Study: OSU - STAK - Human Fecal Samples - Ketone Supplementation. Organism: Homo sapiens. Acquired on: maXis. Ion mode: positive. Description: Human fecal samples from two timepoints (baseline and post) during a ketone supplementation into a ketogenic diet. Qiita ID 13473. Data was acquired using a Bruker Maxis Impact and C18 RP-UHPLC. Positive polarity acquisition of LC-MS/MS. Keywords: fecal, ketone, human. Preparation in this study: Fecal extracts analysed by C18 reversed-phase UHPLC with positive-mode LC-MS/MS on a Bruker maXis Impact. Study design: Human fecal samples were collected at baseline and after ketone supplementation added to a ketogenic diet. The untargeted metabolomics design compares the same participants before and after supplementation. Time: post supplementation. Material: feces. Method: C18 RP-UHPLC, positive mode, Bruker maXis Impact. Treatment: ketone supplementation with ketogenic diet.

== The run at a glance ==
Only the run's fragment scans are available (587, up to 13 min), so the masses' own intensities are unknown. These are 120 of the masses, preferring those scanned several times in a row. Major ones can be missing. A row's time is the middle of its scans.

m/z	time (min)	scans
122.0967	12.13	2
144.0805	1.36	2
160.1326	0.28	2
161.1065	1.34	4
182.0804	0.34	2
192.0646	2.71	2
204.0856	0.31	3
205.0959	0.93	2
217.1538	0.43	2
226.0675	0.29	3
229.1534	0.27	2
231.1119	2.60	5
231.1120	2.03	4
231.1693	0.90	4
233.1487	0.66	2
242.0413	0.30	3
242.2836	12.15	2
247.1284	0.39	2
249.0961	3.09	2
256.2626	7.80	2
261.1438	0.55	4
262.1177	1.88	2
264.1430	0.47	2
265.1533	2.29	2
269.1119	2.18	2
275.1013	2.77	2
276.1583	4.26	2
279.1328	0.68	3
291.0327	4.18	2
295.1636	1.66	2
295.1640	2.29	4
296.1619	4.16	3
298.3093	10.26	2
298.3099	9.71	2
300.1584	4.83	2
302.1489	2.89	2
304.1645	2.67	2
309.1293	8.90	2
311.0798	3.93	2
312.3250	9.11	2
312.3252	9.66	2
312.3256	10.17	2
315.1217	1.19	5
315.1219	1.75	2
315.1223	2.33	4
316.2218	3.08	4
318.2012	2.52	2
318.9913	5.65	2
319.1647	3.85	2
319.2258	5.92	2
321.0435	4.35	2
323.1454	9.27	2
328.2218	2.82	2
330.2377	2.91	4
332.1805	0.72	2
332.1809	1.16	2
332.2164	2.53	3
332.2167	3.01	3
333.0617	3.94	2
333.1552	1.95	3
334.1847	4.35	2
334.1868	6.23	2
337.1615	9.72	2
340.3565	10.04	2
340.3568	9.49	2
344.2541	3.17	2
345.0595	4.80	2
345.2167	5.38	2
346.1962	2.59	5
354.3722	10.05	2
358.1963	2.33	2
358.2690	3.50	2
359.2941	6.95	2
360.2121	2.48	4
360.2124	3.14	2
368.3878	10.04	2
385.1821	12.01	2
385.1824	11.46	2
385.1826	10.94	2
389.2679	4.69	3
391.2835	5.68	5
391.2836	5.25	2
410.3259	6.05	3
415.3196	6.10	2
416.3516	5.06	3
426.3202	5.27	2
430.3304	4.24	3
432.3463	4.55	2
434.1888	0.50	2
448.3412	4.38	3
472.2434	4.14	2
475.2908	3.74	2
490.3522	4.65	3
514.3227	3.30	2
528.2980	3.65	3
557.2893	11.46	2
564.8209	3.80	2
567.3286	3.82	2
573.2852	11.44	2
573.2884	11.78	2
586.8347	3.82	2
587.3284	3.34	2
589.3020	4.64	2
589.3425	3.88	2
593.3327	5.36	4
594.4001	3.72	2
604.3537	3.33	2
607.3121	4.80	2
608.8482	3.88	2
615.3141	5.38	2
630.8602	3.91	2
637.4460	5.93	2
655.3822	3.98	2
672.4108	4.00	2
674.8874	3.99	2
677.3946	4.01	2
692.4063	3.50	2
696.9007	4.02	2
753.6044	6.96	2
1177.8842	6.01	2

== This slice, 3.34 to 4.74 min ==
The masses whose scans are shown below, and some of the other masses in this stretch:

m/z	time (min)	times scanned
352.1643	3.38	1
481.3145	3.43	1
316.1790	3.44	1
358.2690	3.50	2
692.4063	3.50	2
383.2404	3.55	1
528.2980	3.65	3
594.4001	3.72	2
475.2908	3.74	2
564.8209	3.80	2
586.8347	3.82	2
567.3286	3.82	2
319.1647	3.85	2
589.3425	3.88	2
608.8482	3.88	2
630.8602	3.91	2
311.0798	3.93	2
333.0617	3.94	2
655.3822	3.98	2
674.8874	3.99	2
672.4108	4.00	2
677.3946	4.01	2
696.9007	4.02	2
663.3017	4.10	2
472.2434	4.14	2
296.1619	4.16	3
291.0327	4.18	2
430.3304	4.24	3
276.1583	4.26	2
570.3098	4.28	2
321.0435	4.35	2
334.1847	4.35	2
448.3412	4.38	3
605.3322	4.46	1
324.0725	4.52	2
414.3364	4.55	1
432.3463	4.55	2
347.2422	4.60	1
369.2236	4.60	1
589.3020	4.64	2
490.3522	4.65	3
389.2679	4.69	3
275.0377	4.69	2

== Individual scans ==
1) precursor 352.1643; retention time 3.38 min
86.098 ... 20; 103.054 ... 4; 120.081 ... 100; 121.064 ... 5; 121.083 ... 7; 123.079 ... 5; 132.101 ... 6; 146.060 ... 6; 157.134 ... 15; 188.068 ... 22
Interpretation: [M+H]+ of C20H21N3O3; probably Trp-Phe, NC(Cc1c[nH]c2ccccc12)C(=O)NC(Cc1ccccc1)C(=O)O or a near isomer. Confidence 0.71. Class: Carboxylic acids and derivatives. This scan alone may not settle the call.
Peaks:
103.054 C8H7+
120.081 C8H10N+
121.064 C8H9O+
132.101 C6H14NO2+
146.060 C9H8NO+

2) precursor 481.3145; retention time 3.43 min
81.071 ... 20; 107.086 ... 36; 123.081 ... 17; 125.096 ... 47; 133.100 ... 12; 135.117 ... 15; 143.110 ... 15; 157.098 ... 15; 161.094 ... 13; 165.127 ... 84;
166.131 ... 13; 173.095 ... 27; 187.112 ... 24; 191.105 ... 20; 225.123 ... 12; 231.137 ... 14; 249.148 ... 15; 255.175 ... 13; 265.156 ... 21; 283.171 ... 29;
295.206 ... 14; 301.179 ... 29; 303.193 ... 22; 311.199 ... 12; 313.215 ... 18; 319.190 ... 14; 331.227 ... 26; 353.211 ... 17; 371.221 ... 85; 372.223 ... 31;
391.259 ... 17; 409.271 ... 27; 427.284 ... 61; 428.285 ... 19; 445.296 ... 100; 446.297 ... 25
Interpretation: [M+H]+ of C27H44O7; probably Ecdysterone, CC(C)(O)CCC(O)C(C)(O)C1CCC2(O)C3=CC(=O)C4CC(O)C(O)CC4(C)C3CCC12C or a near isomer. Confidence 0.73. Class: Steroids and steroid derivatives.
Peaks:
107.086 C8H11+
123.081 C8H11O+
125.096 C8H13O+
133.100 C10H13+
135.117 C10H15+
165.127 C11H17O+
173.095 C12H13O+
187.112 C13H15O+
231.137 C15H19O2+
249.148 C15H21O3+
255.175 C18H23O+
319.190 C19H27O4+ (C8H18O3 lost)
331.227 C21H31O3+ (C6H14O4 lost)
427.284 C27H39O4+ (3 H2O lost)
445.296 C27H41O5+ (2 H2O lost)

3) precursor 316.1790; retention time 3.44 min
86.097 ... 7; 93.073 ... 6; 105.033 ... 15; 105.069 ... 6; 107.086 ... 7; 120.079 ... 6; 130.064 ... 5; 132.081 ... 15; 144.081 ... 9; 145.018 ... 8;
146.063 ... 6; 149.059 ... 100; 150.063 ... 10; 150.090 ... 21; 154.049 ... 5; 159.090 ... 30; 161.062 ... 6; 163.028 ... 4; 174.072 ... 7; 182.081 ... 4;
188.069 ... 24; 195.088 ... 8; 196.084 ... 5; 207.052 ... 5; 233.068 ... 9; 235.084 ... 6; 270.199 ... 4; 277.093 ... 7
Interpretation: Small ions: 144.081 C10H10N+, 107.086 C8H11+, 105.069 C8H9+. No confident formula. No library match.

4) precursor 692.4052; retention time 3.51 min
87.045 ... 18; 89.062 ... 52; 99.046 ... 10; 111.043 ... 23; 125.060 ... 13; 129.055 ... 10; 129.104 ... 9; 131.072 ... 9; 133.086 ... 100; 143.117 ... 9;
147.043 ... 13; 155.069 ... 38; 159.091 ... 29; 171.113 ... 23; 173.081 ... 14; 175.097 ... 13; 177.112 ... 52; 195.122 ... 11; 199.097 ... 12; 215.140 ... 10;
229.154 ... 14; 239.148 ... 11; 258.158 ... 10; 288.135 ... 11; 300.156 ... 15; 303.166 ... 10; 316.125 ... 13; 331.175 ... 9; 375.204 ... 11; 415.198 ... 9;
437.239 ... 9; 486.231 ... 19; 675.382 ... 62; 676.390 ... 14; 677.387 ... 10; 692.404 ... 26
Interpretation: C30H62NO16+; most likely C30H58O16 as [M+NH4]+. No structure assigned. Confidence 0.87.
Candidates for C30H58O16 [M+NH4]+, with the chance of each:
OCCOCCOCCOCCOCCOCCOC1COC2C(OCCOCCOCCOCCOCCOCCO)COC12 (in silico) 0.08
O=C(O)CCCCC(=O)OCCOCCOCCOCCOCCOCCOCCOCCOCCOCCOCCOCCO 0.04
O=C(CCCCC(=O)OCCOCCOCCOCCOCCOCCO)OCCOCCOCCOCCOCCOCCO (in silico) 0.03
not listed 0.85
Peaks:
87.045 C4H7O2+
111.043 C6H7O2+
125.060 C7H9O2+
129.055 C6H9O3+
133.086 C6H13O3+
147.043 C9H7O2+
155.069 C8H11O3+
173.081 C8H13O4+
175.097 C8H15O4+
177.112 C8H17O4+
195.122 C8H19O5+
199.097 C10H15O4+
239.148 C10H23O6+
288.135 C17H20O4+•
300.156 C15H24O6+•
316.125 C25H16+•
331.175 C16H27O7+
375.204 C21H29NO5+•
675.382 C30H59O16+ (NH3 lost)
692.404 C30H62NO16+ (precursor)

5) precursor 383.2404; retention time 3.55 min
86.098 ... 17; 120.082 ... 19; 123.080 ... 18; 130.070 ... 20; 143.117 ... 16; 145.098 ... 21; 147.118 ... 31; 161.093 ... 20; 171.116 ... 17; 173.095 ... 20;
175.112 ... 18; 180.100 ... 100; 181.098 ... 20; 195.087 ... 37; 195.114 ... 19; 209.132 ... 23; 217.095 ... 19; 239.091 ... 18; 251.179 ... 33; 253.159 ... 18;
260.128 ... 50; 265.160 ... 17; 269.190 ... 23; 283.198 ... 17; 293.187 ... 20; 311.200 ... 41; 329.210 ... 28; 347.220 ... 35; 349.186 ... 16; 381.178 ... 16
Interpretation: Neutral losses: 2 H2O to 347.220, 3 H2O to 329.210. Small ions: 171.116 C13H15+. No confident formula. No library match.

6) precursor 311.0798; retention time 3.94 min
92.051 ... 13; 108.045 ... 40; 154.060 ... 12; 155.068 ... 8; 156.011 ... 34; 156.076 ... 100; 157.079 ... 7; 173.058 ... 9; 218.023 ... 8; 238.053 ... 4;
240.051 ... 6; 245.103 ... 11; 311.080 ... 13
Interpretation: Ion formula C12H15N4O4S+; adduct and structure open. Confidence 1.00. Class: Benzene and substituted derivatives.
Peaks:
108.045 C6H6NO+
154.060 C6H8N3O2+ (C6H7NO2S lost)
156.011 C6H6NO2S+ (C6H9N3O2 lost)
156.076 C6H10N3O2+ (C6H5NO2S lost)
218.023 C6H8N3O4S+ (C6H7N lost)
238.053 C11H12NO3S+ (CH3N3O lost)
245.103 C12H13N4O2+ (H2O2S lost)
311.080 C12H15N4O4S+ (precursor)

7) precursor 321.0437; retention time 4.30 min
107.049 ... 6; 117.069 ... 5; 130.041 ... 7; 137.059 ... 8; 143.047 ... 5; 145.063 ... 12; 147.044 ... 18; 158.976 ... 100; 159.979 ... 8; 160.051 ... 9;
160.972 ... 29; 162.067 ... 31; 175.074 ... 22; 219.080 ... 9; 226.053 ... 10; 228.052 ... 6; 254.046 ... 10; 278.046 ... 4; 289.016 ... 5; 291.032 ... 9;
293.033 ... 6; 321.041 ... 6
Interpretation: Best ion formula, uncertain: C17H15Cl2O2+. Confidence 0.69.
Peaks:
107.049 C7H7O+
117.069 C9H9+
137.059 C8H9O2+ (C9H6Cl2 lost)
147.044 C9H7O2+ (C8H8Cl2 lost)
158.976 C7H5Cl2+ (C10H10O2 lost)
162.067 C10H10O2+•
219.080 C16H11O+
291.032 C16H13Cl2O+ (CH2O lost)
321.041 C17H15Cl2O2+ (precursor)

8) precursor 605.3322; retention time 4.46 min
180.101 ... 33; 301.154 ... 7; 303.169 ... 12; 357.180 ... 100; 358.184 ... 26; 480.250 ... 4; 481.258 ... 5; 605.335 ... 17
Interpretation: C34H45N4O6+; most likely C34H44N4O6 as [M+H]+. No structure assigned. Confidence 0.77. Class: Tetrapyrroles and derivatives.
Candidates for C34H44N4O6 [M+H]+, with the chance of each:
C=CC1=C(C)C(Cc2[nH]c(CC3N=C(CC4NC(=O)C(C)C4=CC)C(C)=C3CCC(=O)O)c(CCC(=O)OC)c2C)NC1=O 0.14
not listed 0.86
Peaks:
180.101 C10H14NO2+
301.154 C17H21N2O3+
303.169 C17H23N2O3+
357.180 C20H25N2O4+
481.258 C29H37O6+ (C5H8N4 lost)
605.335 C34H45N4O6+ (precursor)

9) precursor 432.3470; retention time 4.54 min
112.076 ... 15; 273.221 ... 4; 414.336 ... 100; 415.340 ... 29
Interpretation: [M+H]+ of C27H45NO3; a weak lead is CC1CNC2C(C)C3C(CC4C5CCC6CC(O)CCC6(C)C5CCC43C)OC2(O)C1 or something close to it. Confidence 0.51. Class: Steroids and steroid derivatives.
Candidates for C27H45NO3 [M+H]+, with the chance of each:
CC1CNC2C(C)C3C(CC4C5CCC6CC(O)CCC6(C)C5CCC43C)OC2(O)C1 0.35
CC1CNC2(CC1O)OC1CC3C4CCC5CC(O)CCC5(C)C4CCC3(C)C1C2C 0.06
Peimine, CC1CCC2N(C1)CC1C3CC4C(CC(O)C5CC(O)CCC54C)C3CCC1C2(C)O 0.03
not listed 0.56
Peaks:
112.076 C6H10NO+
273.221 C19H29O+ (C8H17NO2 lost)
414.336 C27H44NO2+ (H2O lost)

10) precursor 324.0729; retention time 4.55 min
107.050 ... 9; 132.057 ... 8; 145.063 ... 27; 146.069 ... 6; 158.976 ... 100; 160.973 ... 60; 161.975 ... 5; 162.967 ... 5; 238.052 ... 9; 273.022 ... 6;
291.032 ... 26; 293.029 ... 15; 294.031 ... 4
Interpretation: Reads as metal adduct ion. Confidence 0.51.

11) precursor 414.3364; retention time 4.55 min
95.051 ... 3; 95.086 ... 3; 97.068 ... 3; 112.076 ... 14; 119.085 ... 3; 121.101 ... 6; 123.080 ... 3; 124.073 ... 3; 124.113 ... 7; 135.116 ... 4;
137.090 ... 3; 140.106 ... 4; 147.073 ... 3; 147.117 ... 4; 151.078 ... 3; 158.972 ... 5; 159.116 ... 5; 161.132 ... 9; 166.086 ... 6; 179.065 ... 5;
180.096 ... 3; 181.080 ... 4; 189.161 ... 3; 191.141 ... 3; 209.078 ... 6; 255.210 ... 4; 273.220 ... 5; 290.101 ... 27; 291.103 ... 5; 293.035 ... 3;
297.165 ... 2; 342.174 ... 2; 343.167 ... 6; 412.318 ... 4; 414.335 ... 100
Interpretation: Best ion formula, uncertain: C27H44NO2+. This scan alone may not settle the call.

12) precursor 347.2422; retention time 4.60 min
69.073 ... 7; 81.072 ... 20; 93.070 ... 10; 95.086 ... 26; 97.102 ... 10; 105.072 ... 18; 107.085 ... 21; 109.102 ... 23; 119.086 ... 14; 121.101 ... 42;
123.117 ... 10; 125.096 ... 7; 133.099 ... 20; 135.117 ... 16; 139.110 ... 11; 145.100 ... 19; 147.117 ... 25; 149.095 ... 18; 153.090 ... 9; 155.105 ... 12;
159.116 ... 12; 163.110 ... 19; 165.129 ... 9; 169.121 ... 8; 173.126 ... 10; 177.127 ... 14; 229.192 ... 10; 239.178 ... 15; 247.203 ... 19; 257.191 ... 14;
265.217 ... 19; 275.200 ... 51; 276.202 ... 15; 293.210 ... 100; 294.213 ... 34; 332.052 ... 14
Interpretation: Neutral losses: 3 H2O to 293.210. Small ions: 147.117 C11H15+, 135.117 C10H15+, 123.117 C9H15+, 121.101 C9H13+, 109.102 C8H13+, 107.085 C8H11+, 93.070 C7H9+. Formula candidates: C18H35O6+, score 0.47. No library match.

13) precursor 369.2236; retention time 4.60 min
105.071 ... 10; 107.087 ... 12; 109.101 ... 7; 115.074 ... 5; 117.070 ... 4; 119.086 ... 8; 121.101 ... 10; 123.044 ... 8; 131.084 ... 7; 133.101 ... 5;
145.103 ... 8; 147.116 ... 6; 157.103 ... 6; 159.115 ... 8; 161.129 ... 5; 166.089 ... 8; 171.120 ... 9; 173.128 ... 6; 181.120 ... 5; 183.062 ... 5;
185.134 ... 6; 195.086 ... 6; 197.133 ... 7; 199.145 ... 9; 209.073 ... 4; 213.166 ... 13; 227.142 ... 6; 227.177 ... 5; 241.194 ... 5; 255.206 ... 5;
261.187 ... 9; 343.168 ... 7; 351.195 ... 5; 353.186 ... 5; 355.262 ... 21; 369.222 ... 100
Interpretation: Small ions: 147.116 C11H15+, 133.101 C10H13+, 121.101 C9H13+, 119.086 C9H11+, 117.070 C9H9+, 109.101 C8H13+. No confident formula. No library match.

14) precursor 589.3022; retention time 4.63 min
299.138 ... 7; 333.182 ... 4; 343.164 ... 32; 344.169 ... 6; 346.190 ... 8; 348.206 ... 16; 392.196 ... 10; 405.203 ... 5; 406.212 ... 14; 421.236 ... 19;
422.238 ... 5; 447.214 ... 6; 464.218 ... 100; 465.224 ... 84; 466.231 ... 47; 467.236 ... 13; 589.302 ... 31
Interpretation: C33H41N4O6+; most likely C33H40N4O6 as [M+H]+. No structure assigned. Confidence 0.87. Class: Tetrapyrroles and derivatives.
Candidates for C33H40N4O6 [M+H]+, with the chance of each:
CC=C1C(=CC2=NC(=Cc3[nH]c(CC4NC(=O)C(CC)=C4C)c(C)c3CCC(=O)O)C(CCC(=O)O)=C2C)NC(=O)C1C (in silico) 0.13
not listed 0.87
Peaks:
299.138 C17H19N2O3+
343.164 C19H23N2O4+
346.190 C22H24N3O+
348.206 C22H26N3O+
392.196 C23H26N3O3+ (C10H15NO3 lost)
405.203 C21H29N2O6+ (C12H12N2 lost)
406.212 C24H28N3O3+ (C9H13NO3 lost)
464.218 C26H30N3O5+ (C7H11NO lost)
466.231 C26H32N3O5+ (C7H9NO lost)
589.302 C33H41N4O6+ (precursor)

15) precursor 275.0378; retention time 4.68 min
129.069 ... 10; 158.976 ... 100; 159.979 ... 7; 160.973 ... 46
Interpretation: Best ion formula, uncertain: C16H13Cl2+. Confidence 0.65.
Peaks:
129.069 C10H9+ (C6H4Cl2 lost)
158.976 C7H5Cl2+ (C9H8 lost)

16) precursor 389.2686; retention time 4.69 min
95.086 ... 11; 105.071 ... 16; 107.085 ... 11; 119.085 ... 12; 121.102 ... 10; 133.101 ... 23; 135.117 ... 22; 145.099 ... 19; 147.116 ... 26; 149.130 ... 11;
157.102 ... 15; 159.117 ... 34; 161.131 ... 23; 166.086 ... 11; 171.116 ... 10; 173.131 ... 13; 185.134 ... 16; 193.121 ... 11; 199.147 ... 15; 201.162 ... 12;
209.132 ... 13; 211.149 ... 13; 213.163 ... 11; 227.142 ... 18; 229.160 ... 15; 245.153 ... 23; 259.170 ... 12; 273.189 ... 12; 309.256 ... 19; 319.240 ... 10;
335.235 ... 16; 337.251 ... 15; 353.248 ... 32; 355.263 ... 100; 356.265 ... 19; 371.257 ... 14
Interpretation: Ion formula C24H37O4+; adduct and structure open. Confidence 1.00. Class: Steroids and steroid derivatives.
Peaks:
95.086 C7H11+
107.085 C8H11+
119.085 C9H11+
121.102 C9H13+
133.101 C10H13+
135.117 C10H15+
147.116 C11H15+
157.102 C12H13+
159.117 C12H15+
171.116 C13H15+
193.121 C12H17O2+ (C12H20O2 lost)
199.147 C15H19+ (C9H18O4 lost)
209.132 C16H17+
211.149 C16H19+ (C8H18O4 lost)
213.163 C16H21+ (C8H16O4 lost)
227.142 C16H19O+ (C8H18O3 lost)
229.160 C16H21O+ (C8H16O3 lost)
245.153 C16H21O2+ (C8H16O2 lost)
259.170 C17H23O2+ (C7H14O2 lost)
309.256 C23H33+ (CH4O4 lost)
335.235 C24H31O+ (3 H2O lost)
353.248 C24H33O2+ (2 H2O lost)
371.257 C24H35O3+ (H2O lost)

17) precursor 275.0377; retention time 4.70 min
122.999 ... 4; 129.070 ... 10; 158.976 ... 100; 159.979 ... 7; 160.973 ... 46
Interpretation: Best ion formula, uncertain: C16H13Cl2+. Confidence 0.65.
Peaks:
122.999 C7H4Cl+ (C9H9Cl lost)
129.070 C10H9+ (C6H4Cl2 lost)
158.976 C7H5Cl2+ (C9H8 lost)

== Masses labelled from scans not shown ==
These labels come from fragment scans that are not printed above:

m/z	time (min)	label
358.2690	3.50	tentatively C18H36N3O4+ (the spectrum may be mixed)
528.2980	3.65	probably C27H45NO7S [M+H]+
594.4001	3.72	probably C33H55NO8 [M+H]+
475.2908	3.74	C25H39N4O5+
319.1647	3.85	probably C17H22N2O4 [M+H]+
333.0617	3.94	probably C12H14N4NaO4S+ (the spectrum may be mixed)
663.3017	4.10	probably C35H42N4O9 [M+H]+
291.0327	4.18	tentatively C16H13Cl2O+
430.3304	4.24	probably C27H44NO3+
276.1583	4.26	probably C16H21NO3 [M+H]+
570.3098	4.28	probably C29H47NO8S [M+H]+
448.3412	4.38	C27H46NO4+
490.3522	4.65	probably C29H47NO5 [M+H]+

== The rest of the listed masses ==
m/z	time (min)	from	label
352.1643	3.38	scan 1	likely Trp-Phe or an isomer, C20H21N3O3 [M+H]+
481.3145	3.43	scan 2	likely Ecdysterone or an isomer, C27H44O7 [M+H]+
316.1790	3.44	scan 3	unknown
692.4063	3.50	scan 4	probably C30H58O16 [M+NH4]+, in a PEG-type series, so probably a contaminant
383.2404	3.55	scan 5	unknown
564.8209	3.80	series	probably a PEG-type polymer or detergent, one of a series with steps of C2H4O
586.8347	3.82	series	probably a PEG-type polymer or detergent, one of a series with steps of C2H4O
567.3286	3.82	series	probably a PEG-type polymer or detergent, one of a series with steps of C2H4O
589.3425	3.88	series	probably a PEG-type polymer or detergent, one of a series with steps of C2H4O
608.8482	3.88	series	probably a PEG-type polymer or detergent, one of a series with steps of C2H4O
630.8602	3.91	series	probably a PEG-type polymer or detergent, one of a series with steps of C2H4O
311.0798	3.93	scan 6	C12H15N4O4S+
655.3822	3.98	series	probably a PEG-type polymer or detergent, one of a series with steps of C2H4O
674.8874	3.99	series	probably a PEG-type polymer or detergent, one of a series with steps of C2H4O
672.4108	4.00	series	probably a PEG-type polymer or detergent, one of a series with steps of C2H4O
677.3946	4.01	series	probably a PEG-type polymer or detergent, one of a series with steps of C2H4O
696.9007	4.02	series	probably a PEG-type polymer or detergent, one of a series with steps of C2H4O
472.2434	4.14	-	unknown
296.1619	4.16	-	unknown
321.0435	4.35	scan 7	tentatively C17H15Cl2O2+
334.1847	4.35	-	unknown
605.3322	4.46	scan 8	probably C34H44N4O6 [M+H]+
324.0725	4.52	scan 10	probably a metal adduct ion
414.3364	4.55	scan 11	tentatively C27H44NO2+
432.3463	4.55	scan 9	tentatively CC1CNC2C(C)C3C(CC4C5CCC6CC(O)CCC6(C)C5CCC43C)OC2(O)C1 or an isomer, C27H45NO3 [M+H]+
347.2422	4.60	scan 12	unknown
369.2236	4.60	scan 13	unknown
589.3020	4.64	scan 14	probably C33H40N4O6 [M+H]+
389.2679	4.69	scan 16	C24H37O4+
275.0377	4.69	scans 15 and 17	tentatively C16H13Cl2+